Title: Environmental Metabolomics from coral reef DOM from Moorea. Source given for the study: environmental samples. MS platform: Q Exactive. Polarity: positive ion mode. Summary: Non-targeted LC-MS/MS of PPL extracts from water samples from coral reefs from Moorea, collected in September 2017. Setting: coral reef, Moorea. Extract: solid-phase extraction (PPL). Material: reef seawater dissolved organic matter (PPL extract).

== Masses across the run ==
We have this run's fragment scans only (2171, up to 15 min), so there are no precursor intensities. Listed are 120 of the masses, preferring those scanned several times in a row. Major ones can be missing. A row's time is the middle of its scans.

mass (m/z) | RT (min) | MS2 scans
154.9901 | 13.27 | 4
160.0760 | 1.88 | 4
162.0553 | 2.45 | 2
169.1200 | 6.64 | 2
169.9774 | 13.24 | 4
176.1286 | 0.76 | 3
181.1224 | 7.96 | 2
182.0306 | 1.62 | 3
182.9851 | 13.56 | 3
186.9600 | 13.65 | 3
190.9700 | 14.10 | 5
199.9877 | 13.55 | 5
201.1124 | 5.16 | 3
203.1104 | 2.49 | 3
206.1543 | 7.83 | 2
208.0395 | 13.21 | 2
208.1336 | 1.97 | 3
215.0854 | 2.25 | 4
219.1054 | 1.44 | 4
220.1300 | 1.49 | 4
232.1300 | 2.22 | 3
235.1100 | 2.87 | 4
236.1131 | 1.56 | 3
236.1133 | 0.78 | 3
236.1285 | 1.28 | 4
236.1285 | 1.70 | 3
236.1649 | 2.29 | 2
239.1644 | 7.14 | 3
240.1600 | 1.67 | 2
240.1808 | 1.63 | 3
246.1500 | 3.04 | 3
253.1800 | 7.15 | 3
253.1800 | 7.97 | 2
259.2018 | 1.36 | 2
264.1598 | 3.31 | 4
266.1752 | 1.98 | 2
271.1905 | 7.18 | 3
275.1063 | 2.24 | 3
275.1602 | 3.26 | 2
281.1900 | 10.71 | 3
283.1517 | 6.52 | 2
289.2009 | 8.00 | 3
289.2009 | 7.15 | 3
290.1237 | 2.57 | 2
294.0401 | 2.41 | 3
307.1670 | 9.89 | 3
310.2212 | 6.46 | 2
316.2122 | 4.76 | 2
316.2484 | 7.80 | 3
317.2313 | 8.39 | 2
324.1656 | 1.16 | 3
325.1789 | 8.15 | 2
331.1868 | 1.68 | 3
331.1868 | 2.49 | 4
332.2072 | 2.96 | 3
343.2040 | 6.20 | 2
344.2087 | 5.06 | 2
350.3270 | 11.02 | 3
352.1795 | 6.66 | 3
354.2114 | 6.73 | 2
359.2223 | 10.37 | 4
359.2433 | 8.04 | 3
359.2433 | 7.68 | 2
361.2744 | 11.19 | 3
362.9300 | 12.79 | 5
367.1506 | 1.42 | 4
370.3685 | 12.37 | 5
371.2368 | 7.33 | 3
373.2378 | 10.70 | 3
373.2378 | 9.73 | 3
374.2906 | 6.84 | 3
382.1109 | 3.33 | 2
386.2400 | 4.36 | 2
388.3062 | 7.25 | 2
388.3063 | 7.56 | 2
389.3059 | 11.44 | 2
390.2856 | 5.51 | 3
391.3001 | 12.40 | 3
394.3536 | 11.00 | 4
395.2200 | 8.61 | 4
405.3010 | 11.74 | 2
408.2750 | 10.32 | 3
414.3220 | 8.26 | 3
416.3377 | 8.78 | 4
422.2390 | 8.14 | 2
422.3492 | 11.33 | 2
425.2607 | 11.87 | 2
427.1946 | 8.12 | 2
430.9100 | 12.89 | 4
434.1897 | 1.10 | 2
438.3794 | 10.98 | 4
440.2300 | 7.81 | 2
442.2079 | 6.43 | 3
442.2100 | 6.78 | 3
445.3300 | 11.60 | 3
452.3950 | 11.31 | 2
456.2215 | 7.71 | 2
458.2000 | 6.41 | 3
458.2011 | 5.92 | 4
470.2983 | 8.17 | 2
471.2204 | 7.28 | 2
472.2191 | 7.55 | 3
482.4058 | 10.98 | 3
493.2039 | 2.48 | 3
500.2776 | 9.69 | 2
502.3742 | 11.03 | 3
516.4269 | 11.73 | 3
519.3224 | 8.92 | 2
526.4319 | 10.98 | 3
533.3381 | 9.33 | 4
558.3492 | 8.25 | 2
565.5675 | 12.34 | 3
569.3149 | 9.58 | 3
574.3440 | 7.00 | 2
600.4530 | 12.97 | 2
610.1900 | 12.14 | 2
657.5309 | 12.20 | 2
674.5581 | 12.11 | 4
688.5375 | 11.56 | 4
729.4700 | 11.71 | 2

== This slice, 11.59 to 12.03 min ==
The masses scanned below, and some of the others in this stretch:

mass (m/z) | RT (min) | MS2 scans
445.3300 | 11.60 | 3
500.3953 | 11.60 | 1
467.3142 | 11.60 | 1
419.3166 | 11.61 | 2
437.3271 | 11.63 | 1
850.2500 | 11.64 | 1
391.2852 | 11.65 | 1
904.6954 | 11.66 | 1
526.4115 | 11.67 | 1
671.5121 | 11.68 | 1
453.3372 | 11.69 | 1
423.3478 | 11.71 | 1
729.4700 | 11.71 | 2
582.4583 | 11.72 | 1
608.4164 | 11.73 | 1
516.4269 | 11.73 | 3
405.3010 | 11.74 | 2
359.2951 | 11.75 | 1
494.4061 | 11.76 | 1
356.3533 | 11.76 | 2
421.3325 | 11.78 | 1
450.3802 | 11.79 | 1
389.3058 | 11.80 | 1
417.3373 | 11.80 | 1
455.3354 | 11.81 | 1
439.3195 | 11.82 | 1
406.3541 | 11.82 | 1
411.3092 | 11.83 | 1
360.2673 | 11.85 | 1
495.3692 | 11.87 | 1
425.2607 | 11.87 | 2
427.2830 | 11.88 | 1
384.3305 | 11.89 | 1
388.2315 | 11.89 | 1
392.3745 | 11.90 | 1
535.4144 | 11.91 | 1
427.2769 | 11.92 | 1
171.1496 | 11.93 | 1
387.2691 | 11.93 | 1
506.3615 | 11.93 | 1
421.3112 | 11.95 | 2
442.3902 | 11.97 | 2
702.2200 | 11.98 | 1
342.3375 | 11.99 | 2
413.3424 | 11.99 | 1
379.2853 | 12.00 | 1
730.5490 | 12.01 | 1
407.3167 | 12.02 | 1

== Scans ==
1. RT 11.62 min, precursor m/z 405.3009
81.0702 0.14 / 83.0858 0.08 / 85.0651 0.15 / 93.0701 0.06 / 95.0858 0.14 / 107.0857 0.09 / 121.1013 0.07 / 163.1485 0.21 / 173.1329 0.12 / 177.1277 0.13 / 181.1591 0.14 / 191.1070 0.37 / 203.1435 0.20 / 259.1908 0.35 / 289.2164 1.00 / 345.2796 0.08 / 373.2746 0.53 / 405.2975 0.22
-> Composition C25H41O4+; not identified further.
Fragment ions: 405.2975 C25H41O4+ precursor; 373.2746 C24H37O3+ (CH4O lost); 345.2796 C23H37O2+ (C2H4O2 lost); 289.2164 C19H29O2+ (C6H12O2 lost); 259.1908 C14H27O4+ (C11H14 lost); 203.1435 C14H19O+; 191.1070 C12H15O2+; 181.1591 C12H21O+; 177.1277 C12H17O+; 173.1329 C13H17+; 163.1485 C12H19+; 121.1013 C9H13+; 107.0857 C8H11+; 95.0858 C7H11+; 93.0701 C7H9+; 85.0651 C5H9O+; 83.0858 C6H11+; 81.0702 C6H9+

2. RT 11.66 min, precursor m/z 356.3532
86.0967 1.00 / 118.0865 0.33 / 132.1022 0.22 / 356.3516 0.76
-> Composition C22H46NO2+; not identified further.
Fragment ions: 356.3516 C22H46NO2+ precursor; 132.1022 C6H14NO2+; 118.0865 C5H12NO2+; 86.0967 C5H12N+

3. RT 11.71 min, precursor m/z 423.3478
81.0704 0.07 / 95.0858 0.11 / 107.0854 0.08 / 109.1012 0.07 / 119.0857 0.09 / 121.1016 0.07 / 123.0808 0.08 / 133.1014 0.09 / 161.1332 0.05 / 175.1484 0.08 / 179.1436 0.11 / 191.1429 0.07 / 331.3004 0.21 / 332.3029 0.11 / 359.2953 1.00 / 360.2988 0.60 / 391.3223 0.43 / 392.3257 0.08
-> Ion C26H47O4+, likely [M+H]+ of C26H46O4; structure open.
Fragment ions: 391.3223 C25H43O3+ (CH4O lost); 359.2953 C24H39O2+; 331.3004 C23H39O+ (C3H8O3 lost); 191.1429 C13H19O+; 179.1436 C12H19O+; 175.1484 C13H19+; 161.1332 C12H17+; 133.1014 C10H13+; 123.0808 C8H11O+; 121.1016 C9H13+; 119.0857 C9H11+; 109.1012 C8H13+; 107.0854 C8H11+; 95.0858 C7H11+; 81.0704 C6H9+

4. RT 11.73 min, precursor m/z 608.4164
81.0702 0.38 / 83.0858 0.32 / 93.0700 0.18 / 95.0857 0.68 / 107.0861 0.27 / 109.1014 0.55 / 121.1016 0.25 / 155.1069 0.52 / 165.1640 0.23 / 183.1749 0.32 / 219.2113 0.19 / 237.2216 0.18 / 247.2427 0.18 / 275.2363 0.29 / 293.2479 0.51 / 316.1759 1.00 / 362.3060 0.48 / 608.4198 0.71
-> Composition C34H58NO8+; not identified further.
Fragment ions: 608.4198 C34H58NO8+ precursor; 362.3060 C23H40NO2+; 316.1759 C15H26NO6+; 293.2479 C19H33O2+; 275.2363 C19H31O+; 247.2427 C18H31+; 237.2216 C16H29O+; 219.2113 C16H27+; 183.1749 C12H23O+; 165.1640 C12H21+; 155.1069 C9H15O2+; 121.1016 C9H13+; 109.1014 C8H13+; 107.0861 C8H11+; 95.0857 C7H11+; 93.0700 C7H9+; 83.0858 C6H11+; 81.0702 C6H9+

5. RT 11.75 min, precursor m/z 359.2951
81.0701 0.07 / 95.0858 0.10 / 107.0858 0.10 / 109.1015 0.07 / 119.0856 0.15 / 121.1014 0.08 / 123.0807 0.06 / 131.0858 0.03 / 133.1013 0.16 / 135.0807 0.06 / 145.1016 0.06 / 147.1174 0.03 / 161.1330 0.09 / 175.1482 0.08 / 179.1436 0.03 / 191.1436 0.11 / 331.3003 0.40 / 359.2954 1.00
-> Composition C24H39O2+; not identified further.
Fragment ions: 359.2954 C24H39O2+ precursor; 331.3003 C23H39O+ (CO lost); 191.1436 C13H19O+ (C11H20O lost); 179.1436 C12H19O+ (C12H20O lost); 175.1482 C13H19+ (C11H20O2 lost); 161.1330 C12H17+ (C12H22O2 lost); 147.1174 C11H15+; 145.1016 C11H13+; 135.0807 C9H11O+; 133.1013 C10H13+; 131.0858 C10H11+; 123.0807 C8H11O+; 121.1014 C9H13+; 119.0856 C9H11+; 109.1015 C8H13+; 107.0858 C8H11+; 95.0858 C7H11+; 81.0701 C6H9+

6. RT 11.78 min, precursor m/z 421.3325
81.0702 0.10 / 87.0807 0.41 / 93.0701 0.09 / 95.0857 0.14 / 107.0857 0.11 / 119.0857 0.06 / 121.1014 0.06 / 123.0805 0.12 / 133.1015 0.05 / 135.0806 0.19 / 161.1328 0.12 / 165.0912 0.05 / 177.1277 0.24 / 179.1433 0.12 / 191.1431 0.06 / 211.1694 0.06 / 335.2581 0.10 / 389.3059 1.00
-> Composition C26H45O4+; not identified further.
Fragment ions: 389.3059 C25H41O3+ (CH4O lost); 335.2581 C21H35O3+ (C5H10O lost); 211.1694 C13H23O2+; 191.1431 C13H19O+; 179.1433 C12H19O+; 177.1277 C12H17O+; 165.0912 C10H13O2+; 161.1328 C12H17+; 135.0806 C9H11O+; 133.1015 C10H13+; 123.0805 C8H11O+; 121.1014 C9H13+; 119.0857 C9H11+; 107.0857 C8H11+; 95.0857 C7H11+; 93.0701 C7H9+; 87.0807 C5H11O+; 81.0702 C6H9+

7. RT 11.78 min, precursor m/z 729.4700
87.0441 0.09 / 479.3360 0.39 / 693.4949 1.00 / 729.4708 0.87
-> Precursor loses HCl to 693.4949. Small ions: 87.0441 C4H7O2+.

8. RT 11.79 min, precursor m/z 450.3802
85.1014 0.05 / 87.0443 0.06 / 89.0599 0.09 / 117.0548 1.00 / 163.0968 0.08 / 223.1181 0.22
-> Likely methyl 2-[2-[2-(2-pentadecoxyethoxy)ethoxy]ethoxy]acetate, CCCCCCCCCCCCCCCOCCOCCOCCOCC(=O)OC or a close isomer (C24H48O6, [M+NH4]+). Class: Carboxylic acids and derivatives.
Fragment ions: 223.1181 C9H19O6+; 163.0968 C7H15O4+; 117.0548 C5H9O3+; 87.0443 C4H7O2+; 85.1014 C6H13+

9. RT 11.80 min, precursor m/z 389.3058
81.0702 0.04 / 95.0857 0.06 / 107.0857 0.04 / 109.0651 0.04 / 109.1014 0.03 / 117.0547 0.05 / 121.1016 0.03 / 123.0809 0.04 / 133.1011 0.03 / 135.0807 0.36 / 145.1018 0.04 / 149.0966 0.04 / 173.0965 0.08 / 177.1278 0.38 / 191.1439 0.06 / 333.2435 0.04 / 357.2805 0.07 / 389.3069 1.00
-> Composition C25H41O3+; not identified further.
Fragment ions: 389.3069 C25H41O3+ precursor; 357.2805 C24H37O2+ (CH4O lost); 333.2435 C21H33O3+ (C4H8 lost); 191.1439 C13H19O+ (C12H22O2 lost); 177.1278 C12H17O+; 173.0965 C12H13O+; 149.0966 C10H13O+; 145.1018 C11H13+; 135.0807 C9H11O+; 133.1011 C10H13+; 123.0809 C8H11O+; 121.1016 C9H13+; 117.0547 C5H9O3+; 109.1014 C8H13+; 109.0651 C7H9O+; 107.0857 C8H11+; 95.0857 C7H11+; 81.0702 C6H9+

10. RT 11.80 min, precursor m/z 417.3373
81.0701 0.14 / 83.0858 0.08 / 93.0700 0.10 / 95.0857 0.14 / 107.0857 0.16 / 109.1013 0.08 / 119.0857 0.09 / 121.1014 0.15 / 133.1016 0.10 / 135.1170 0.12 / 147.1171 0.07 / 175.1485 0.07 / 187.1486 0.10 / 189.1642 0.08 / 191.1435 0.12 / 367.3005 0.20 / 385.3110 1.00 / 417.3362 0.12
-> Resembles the [M+H-H2O]+ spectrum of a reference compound (CCOC(=O)CCC(C)C1CCC2C3CCC4CC(O)CCC4(C)C3CC(O)C12C, m/z 403.3207); the precursor differs by +CH2. 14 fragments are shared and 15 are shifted. That gives C27H45O3+. The link is tentative.
Fragment ions: 417.3362 C27H45O3+ precursor; 385.3110 C26H41O2+ (CH4O lost); 189.1642 C14H21+; 187.1486 C14H19+; 175.1485 C13H19+; 147.1171 C11H15+; 135.1170 C10H15+; 133.1016 C10H13+; 121.1014 C9H13+; 119.0857 C9H11+; 109.1013 C8H13+; 107.0857 C8H11+; 95.0857 C7H11+; 93.0700 C7H9+; 83.0858 C6H11+; 81.0701 C6H9+

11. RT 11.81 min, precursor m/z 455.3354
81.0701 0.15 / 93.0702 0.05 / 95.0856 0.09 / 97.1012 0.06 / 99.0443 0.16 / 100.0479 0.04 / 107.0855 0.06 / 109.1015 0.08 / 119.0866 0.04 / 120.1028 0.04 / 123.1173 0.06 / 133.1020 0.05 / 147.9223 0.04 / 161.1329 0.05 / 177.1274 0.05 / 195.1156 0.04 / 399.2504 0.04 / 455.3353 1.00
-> Elutes with scan 8, and the two masses fit one molecule, C24H48O6, as [M+NH4]+ there and [M+Na]+ here. Tentatively methyl 2-[2-[2-(2-pentadecoxyethoxy)ethoxy]ethoxy]acetate, CCCCCCCCCCCCCCCOCCOCCOCCOCC(=O)OC or a related isomer (C24H48O6, [M+Na]+). Another ion of the same compound would help confirm this.
Fragment ions: 455.3353 C24H48NaO6+ precursor; 177.1274 C12H17O+; 161.1329 C12H17+; 133.1020 C10H13+; 123.1173 C9H15+; 119.0866 C9H11+; 109.1015 C8H13+; 107.0855 C8H11+; 99.0443 C5H7O2+; 97.1012 C7H13+; 95.0856 C7H11+; 93.0702 C7H9+; 81.0701 C6H9+

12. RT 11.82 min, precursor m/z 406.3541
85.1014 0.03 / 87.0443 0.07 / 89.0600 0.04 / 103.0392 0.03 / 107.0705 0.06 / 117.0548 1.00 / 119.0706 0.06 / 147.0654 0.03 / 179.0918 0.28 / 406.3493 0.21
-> Tentatively methyl 2-[2-(2-pentadecoxyethoxy)ethoxy]acetate, CCCCCCCCCCCCCCCOCCOCCOCC(=O)OC or a related isomer (C22H44O5, [M+NH4]+).
Fragment ions: 406.3493 C22H48NO5+ precursor; 179.0918 C7H15O5+; 119.0706 C5H11O3+; 117.0548 C5H9O3+; 107.0705 C4H11O3+; 87.0443 C4H7O2+

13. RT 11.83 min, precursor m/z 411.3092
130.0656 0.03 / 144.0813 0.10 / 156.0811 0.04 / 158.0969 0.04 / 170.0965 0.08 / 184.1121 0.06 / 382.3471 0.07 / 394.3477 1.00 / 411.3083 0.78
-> Appears at about the same time as scan 12, and the two masses fit one molecule, C22H44O5, as [M+NH4]+ there and [M+Na]+ here. So this ion is probably C22H44NaO5+.

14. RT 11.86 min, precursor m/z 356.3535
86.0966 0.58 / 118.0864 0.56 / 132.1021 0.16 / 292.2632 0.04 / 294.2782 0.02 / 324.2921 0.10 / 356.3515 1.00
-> Composition C22H46NO2+; not identified further.
Fragment ions: 356.3515 C22H46NO2+ precursor; 132.1021 C6H14NO2+; 118.0864 C5H12NO2+; 86.0966 C5H12N+

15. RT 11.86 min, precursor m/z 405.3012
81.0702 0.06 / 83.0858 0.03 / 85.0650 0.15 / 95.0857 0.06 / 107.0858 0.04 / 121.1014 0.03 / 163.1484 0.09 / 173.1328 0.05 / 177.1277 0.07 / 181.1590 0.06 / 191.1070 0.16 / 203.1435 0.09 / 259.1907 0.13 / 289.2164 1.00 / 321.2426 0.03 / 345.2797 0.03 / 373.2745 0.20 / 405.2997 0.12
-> Ion C25H41O4+, likely [M+H]+ of C25H40O4; structure open.
Fragment ions: 405.2997 C25H41O4+ precursor; 373.2745 C24H37O3+ (CH4O lost); 289.2164 C19H29O2+ (C6H12O2 lost); 259.1907 C14H27O4+ (C11H14 lost); 203.1435 C14H19O+; 191.1070 C12H15O2+; 181.1590 C12H21O+; 177.1277 C12H17O+; 173.1328 C13H17+; 163.1484 C12H19+; 95.0857 C7H11+; 85.0650 C5H9O+; 81.0702 C6H9+

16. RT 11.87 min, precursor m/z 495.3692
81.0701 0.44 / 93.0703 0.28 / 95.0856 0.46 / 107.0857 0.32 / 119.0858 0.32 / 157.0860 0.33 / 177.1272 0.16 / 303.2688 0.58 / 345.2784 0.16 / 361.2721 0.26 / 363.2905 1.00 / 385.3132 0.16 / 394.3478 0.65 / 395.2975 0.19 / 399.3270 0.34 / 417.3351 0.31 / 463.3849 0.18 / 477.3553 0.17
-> Ion C29H51O6+, likely [M+H]+ of C29H50O6; structure open.
Fragment ions: 399.3270 C27H43O2+; 363.2905 C23H39O3+ (C6H12O3 lost); 345.2784 C23H37O2+ (C6H14O4 lost); 303.2688 C21H35O+ (C8H16O5 lost); 177.1272 C12H17O+; 157.0860 C8H13O3+; 119.0858 C9H11+; 107.0857 C8H11+; 95.0856 C7H11+; 93.0703 C7H9+; 81.0701 C6H9+

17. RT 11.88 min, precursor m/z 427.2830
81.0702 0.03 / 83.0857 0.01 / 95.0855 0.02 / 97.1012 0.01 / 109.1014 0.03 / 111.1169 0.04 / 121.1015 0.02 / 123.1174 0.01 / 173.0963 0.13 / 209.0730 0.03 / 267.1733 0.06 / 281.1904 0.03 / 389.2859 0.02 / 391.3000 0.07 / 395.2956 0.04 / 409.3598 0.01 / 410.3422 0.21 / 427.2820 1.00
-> Comes out with scan 12, and together they fit one molecule, C22H44O5, as [M+NH4]+ there and [M+K]+ here. Going by this scan only: Composition C25H40NaO4+; not identified further. Another ion of the same compound would help confirm this.

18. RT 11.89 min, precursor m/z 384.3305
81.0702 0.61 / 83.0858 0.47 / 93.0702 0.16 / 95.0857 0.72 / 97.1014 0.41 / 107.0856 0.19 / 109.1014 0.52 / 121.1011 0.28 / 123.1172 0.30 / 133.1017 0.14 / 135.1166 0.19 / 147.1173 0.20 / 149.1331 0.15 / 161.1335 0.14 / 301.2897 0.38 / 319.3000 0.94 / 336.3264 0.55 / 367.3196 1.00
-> Ion C23H46NOS+, likely [M+H]+ of C23H45NOS; structure open.
Fragment ions: 336.3264 C22H42NO+ (CH4S lost); 319.3000 C22H39O+; 301.2897 C22H37+; 161.1335 C12H17+; 149.1331 C11H17+; 147.1173 C11H15+; 135.1166 C10H15+; 133.1017 C10H13+; 123.1172 C9H15+; 121.1011 C9H13+; 109.1014 C8H13+; 107.0856 C8H11+; 97.1014 C7H13+; 95.0857 C7H11+; 93.0702 C7H9+; 83.0858 C6H11+; 81.0702 C6H9+

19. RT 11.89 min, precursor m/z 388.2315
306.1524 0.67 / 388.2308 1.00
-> Ion formula probably C21H28F2N5+.
Fragment ions: 388.2308 C21H28F2N5+ precursor; 306.1524 C15H18F2N5+ (C6H10 lost)
Candidates for C21H27F2N5 [M+H]+, with the chance of each: FC(F)c1cc(-c2ccnc(NC3CCCCC3)c2)nc(N2CCNCC2)c1, p=0.37; other, p=0.63

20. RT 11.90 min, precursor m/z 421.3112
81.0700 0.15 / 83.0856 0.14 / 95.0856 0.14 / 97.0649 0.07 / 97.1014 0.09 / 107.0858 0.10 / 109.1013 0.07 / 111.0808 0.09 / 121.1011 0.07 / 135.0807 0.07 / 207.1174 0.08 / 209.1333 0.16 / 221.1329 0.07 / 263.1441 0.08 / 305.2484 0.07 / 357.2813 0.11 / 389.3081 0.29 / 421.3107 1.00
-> Ion formula probably C29H41O2+. A better scan would help confirm this.
Fragment ions: 421.3107 C29H41O2+ precursor; 305.2484 C20H33O2+ (C9H8 lost); 263.1441 C19H19O+ (C10H22O lost); 221.1329 C17H17+; 209.1333 C16H17+; 207.1174 C16H15+; 135.0807 C9H11O+; 121.1011 C9H13+; 111.0808 C7H11O+; 109.1013 C8H13+; 107.0858 C8H11+; 97.1014 C7H13+; 97.0649 C6H9O+; 95.0856 C7H11+; 83.0856 C6H11+; 81.0700 C6H9+

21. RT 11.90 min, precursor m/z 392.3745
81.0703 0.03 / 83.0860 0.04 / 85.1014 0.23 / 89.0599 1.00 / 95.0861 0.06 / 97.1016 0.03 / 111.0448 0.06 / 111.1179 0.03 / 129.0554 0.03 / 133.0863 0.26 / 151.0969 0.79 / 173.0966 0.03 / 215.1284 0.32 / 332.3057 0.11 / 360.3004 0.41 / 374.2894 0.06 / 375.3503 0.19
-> Tentatively 2-[2-(2-hexadecoxyethoxy)ethoxy]ethanol, CCCCCCCCCCCCCCCCOCCOCCOCCO or a related isomer (C22H46O4, [M+NH4]+). Class: Organooxygen compounds.
Fragment ions: 151.0969 C6H15O4+; 95.0861 C7H11+; 85.1014 C6H13+; 83.0860 C6H11+

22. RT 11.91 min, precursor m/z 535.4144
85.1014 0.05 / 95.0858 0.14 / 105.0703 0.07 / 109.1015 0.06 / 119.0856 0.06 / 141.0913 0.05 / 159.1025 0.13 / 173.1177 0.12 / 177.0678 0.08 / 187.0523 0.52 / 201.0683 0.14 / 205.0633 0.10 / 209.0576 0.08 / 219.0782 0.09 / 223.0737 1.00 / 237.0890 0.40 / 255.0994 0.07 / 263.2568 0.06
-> Small ions: 173.1177 C9H17O3+, 141.0913 C8H13O2+, 119.0856 C9H11+, 109.1015 C8H13+, 105.0703 C8H9+, 95.0858 C7H11+. Formula candidates: C29H60O6P+ 0.13.

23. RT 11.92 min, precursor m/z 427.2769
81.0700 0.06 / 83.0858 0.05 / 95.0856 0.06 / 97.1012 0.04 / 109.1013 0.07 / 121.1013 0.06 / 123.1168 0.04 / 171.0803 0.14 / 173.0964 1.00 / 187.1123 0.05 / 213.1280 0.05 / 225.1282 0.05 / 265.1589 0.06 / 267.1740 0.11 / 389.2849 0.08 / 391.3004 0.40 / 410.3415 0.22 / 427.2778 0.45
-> Precursor loses HCl to 391.3004. Small ions: 121.1013 C9H13+, 109.1013 C8H13+, 95.0856 C7H11+, 83.0858 C6H11+, 81.0700 C6H9+. Formula candidates: C28H40ClO+ 0.23.

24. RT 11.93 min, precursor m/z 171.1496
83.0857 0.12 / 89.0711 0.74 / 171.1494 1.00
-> Ion C9H19N2O+, likely [M+H]+ of C9H18N2O; structure open.
Fragment ions: 171.1494 C9H19N2O+ precursor; 89.0711 C3H9N2O+ (C6H10 lost); 83.0857 C6H11+ (C3H8N2O lost)

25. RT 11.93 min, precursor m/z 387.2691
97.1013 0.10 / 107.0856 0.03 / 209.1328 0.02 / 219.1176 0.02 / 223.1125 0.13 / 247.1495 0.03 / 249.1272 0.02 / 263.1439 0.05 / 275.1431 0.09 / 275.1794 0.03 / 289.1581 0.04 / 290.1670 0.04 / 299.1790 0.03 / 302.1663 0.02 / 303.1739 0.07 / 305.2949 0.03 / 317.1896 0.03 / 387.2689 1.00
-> Formula only (level 4): ion C28H35O+; adduct uncertain.
Fragment ions: 387.2689 C28H35O+ precursor; 317.1896 C23H25O+ (C5H10 lost); 303.1739 C22H23O+ (C6H12 lost); 302.1663 C22H22O+•; 299.1790 C23H23+ (C5H12O lost); 290.1670 C21H22O+•; 289.1581 C21H21O+ (C7H14 lost); 275.1794 C21H23+ (C7H12O lost); 275.1431 C20H19O+ (C8H16 lost); 263.1439 C19H19O+ (C9H16 lost); 249.1272 C18H17O+ (C10H18 lost); 223.1125 C16H15O+ (C12H20 lost); 219.1176 C17H15+ (C11H20O lost); 209.1328 C16H17+ (C12H18O lost); 107.0856 C8H11+; 97.1013 C7H13+

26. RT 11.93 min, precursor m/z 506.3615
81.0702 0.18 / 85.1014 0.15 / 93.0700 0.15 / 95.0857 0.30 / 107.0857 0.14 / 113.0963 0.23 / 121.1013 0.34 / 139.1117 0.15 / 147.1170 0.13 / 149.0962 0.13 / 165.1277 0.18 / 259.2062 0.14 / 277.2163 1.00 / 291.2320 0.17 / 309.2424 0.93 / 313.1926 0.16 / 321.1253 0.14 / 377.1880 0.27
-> Formula candidates: C26H53NO6P+ 0.60. The first would be C26H52NO6P as [M+H]+. If C26H53NO6P+: assigned product ions: 309.2424 C19H33O3+, 277.2163 C18H29O2+, 259.2062 C18H27O+, 165.1277 C11H17O+, 149.0962 C10H13O+, 147.1170 C11H15+, 139.1117 C9H15O+, 121.1013 C9H13+, 113.0963 C7H13O+, 107.0857 C8H11+, 95.0857 C7H11+, 93.0700 C7H9+, 85.1014 C6H13+, 81.0702 C6H9+.

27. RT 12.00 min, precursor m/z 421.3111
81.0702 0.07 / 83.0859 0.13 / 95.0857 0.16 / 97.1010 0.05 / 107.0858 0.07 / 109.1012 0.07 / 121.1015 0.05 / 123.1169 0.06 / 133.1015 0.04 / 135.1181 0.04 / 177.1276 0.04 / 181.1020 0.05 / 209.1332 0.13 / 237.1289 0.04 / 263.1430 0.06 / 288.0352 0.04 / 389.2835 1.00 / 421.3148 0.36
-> Ion formula probably C29H41O2+.
Fragment ions: 421.3148 C29H41O2+ precursor; 389.2835 C28H37O+ (CH4O lost); 263.1430 C19H19O+ (C10H22O lost); 209.1332 C16H17+; 181.1020 C14H13+; 123.1169 C9H15+; 121.1015 C9H13+; 109.1012 C8H13+; 107.0858 C8H11+; 97.1010 C7H13+; 95.0857 C7H11+; 83.0859 C6H11+; 81.0702 C6H9+

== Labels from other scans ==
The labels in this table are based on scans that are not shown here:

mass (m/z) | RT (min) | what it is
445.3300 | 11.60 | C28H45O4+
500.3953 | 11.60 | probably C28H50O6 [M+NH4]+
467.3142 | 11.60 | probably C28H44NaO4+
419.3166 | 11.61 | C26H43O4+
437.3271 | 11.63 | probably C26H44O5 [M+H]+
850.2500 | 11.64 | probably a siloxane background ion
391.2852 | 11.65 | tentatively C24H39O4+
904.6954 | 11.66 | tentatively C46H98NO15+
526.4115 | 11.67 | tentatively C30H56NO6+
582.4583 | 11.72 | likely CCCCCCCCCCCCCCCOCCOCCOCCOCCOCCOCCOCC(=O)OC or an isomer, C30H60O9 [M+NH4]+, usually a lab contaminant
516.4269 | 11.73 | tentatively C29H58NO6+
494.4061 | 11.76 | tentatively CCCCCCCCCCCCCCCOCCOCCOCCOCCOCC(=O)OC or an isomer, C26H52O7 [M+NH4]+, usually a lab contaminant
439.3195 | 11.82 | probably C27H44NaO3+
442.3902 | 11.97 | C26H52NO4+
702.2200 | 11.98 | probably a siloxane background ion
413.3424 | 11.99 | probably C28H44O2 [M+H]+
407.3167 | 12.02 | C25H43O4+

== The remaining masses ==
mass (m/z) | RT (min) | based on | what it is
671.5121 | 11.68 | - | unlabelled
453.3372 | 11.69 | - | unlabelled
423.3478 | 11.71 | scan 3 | probably C26H46O4 [M+H]+
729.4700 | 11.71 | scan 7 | unlabelled
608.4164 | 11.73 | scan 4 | C34H58NO8+
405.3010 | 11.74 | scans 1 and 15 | probably C25H40O4 [M+H]+
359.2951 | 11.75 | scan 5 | C24H39O2+
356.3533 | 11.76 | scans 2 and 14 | C22H46NO2+
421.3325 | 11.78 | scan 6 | C26H45O4+
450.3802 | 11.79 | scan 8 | likely methyl 2-[2-[2-(2-pentadecoxyethoxy)ethoxy]ethoxy]acetate or an isomer, C24H48O6 [M+NH4]+, usually a lab contaminant
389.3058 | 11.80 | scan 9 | C25H41O3+
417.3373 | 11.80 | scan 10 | C27H45O3+
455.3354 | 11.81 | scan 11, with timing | probably [M+Na]+ of the molecule that gives 450.3802 (C24H48O6), usually a lab contaminant
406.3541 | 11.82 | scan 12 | tentatively methyl 2-[2-(2-pentadecoxyethoxy)ethoxy]acetate or an isomer, C22H44O5 [M+NH4]+, usually a lab contaminant
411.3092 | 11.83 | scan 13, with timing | probably [M+Na]+ of the molecule that gives 406.3541 (C22H44O5), usually a lab contaminant
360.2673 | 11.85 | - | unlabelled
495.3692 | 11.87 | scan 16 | probably C29H50O6 [M+H]+
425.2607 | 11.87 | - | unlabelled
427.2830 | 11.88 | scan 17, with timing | probably C25H40NaO4+, though it may just be [M+K]+ of the molecule that gives 406.3541 (C22H44O5), usually a lab contaminant
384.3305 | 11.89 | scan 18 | probably C23H45NOS [M+H]+
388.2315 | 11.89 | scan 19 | tentatively C21H28F2N5+
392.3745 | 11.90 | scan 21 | tentatively 2-[2-(2-hexadecoxyethoxy)ethoxy]ethanol or an isomer, C22H46O4 [M+NH4]+, usually a lab contaminant
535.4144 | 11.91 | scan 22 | unlabelled
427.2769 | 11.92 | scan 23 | unlabelled
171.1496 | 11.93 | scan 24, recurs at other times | probably C9H18N2O [M+H]+ (perhaps background, or a peak's tail)
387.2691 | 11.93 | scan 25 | C28H35O+
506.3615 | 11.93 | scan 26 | unlabelled
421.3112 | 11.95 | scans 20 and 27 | tentatively C29H41O2+
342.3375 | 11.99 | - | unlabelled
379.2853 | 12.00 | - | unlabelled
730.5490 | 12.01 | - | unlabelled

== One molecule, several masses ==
- At 11.79 min, 2 masses probably come from one molecule, likely methyl 2-[2-[2-(2-pentadecoxyethoxy)ethoxy]ethoxy]acetate or an isomer (C24H48O6), usually a lab contaminant: 450.3802 [M+NH4]+ and 455.3354 [M+Na]+.
- At 11.82 min, 2 masses probably come from one molecule, tentatively methyl 2-[2-(2-pentadecoxyethoxy)ethoxy]acetate or an isomer (C22H44O5), usually a lab contaminant: 406.3541 [M+NH4]+ and 411.3092 [M+Na]+.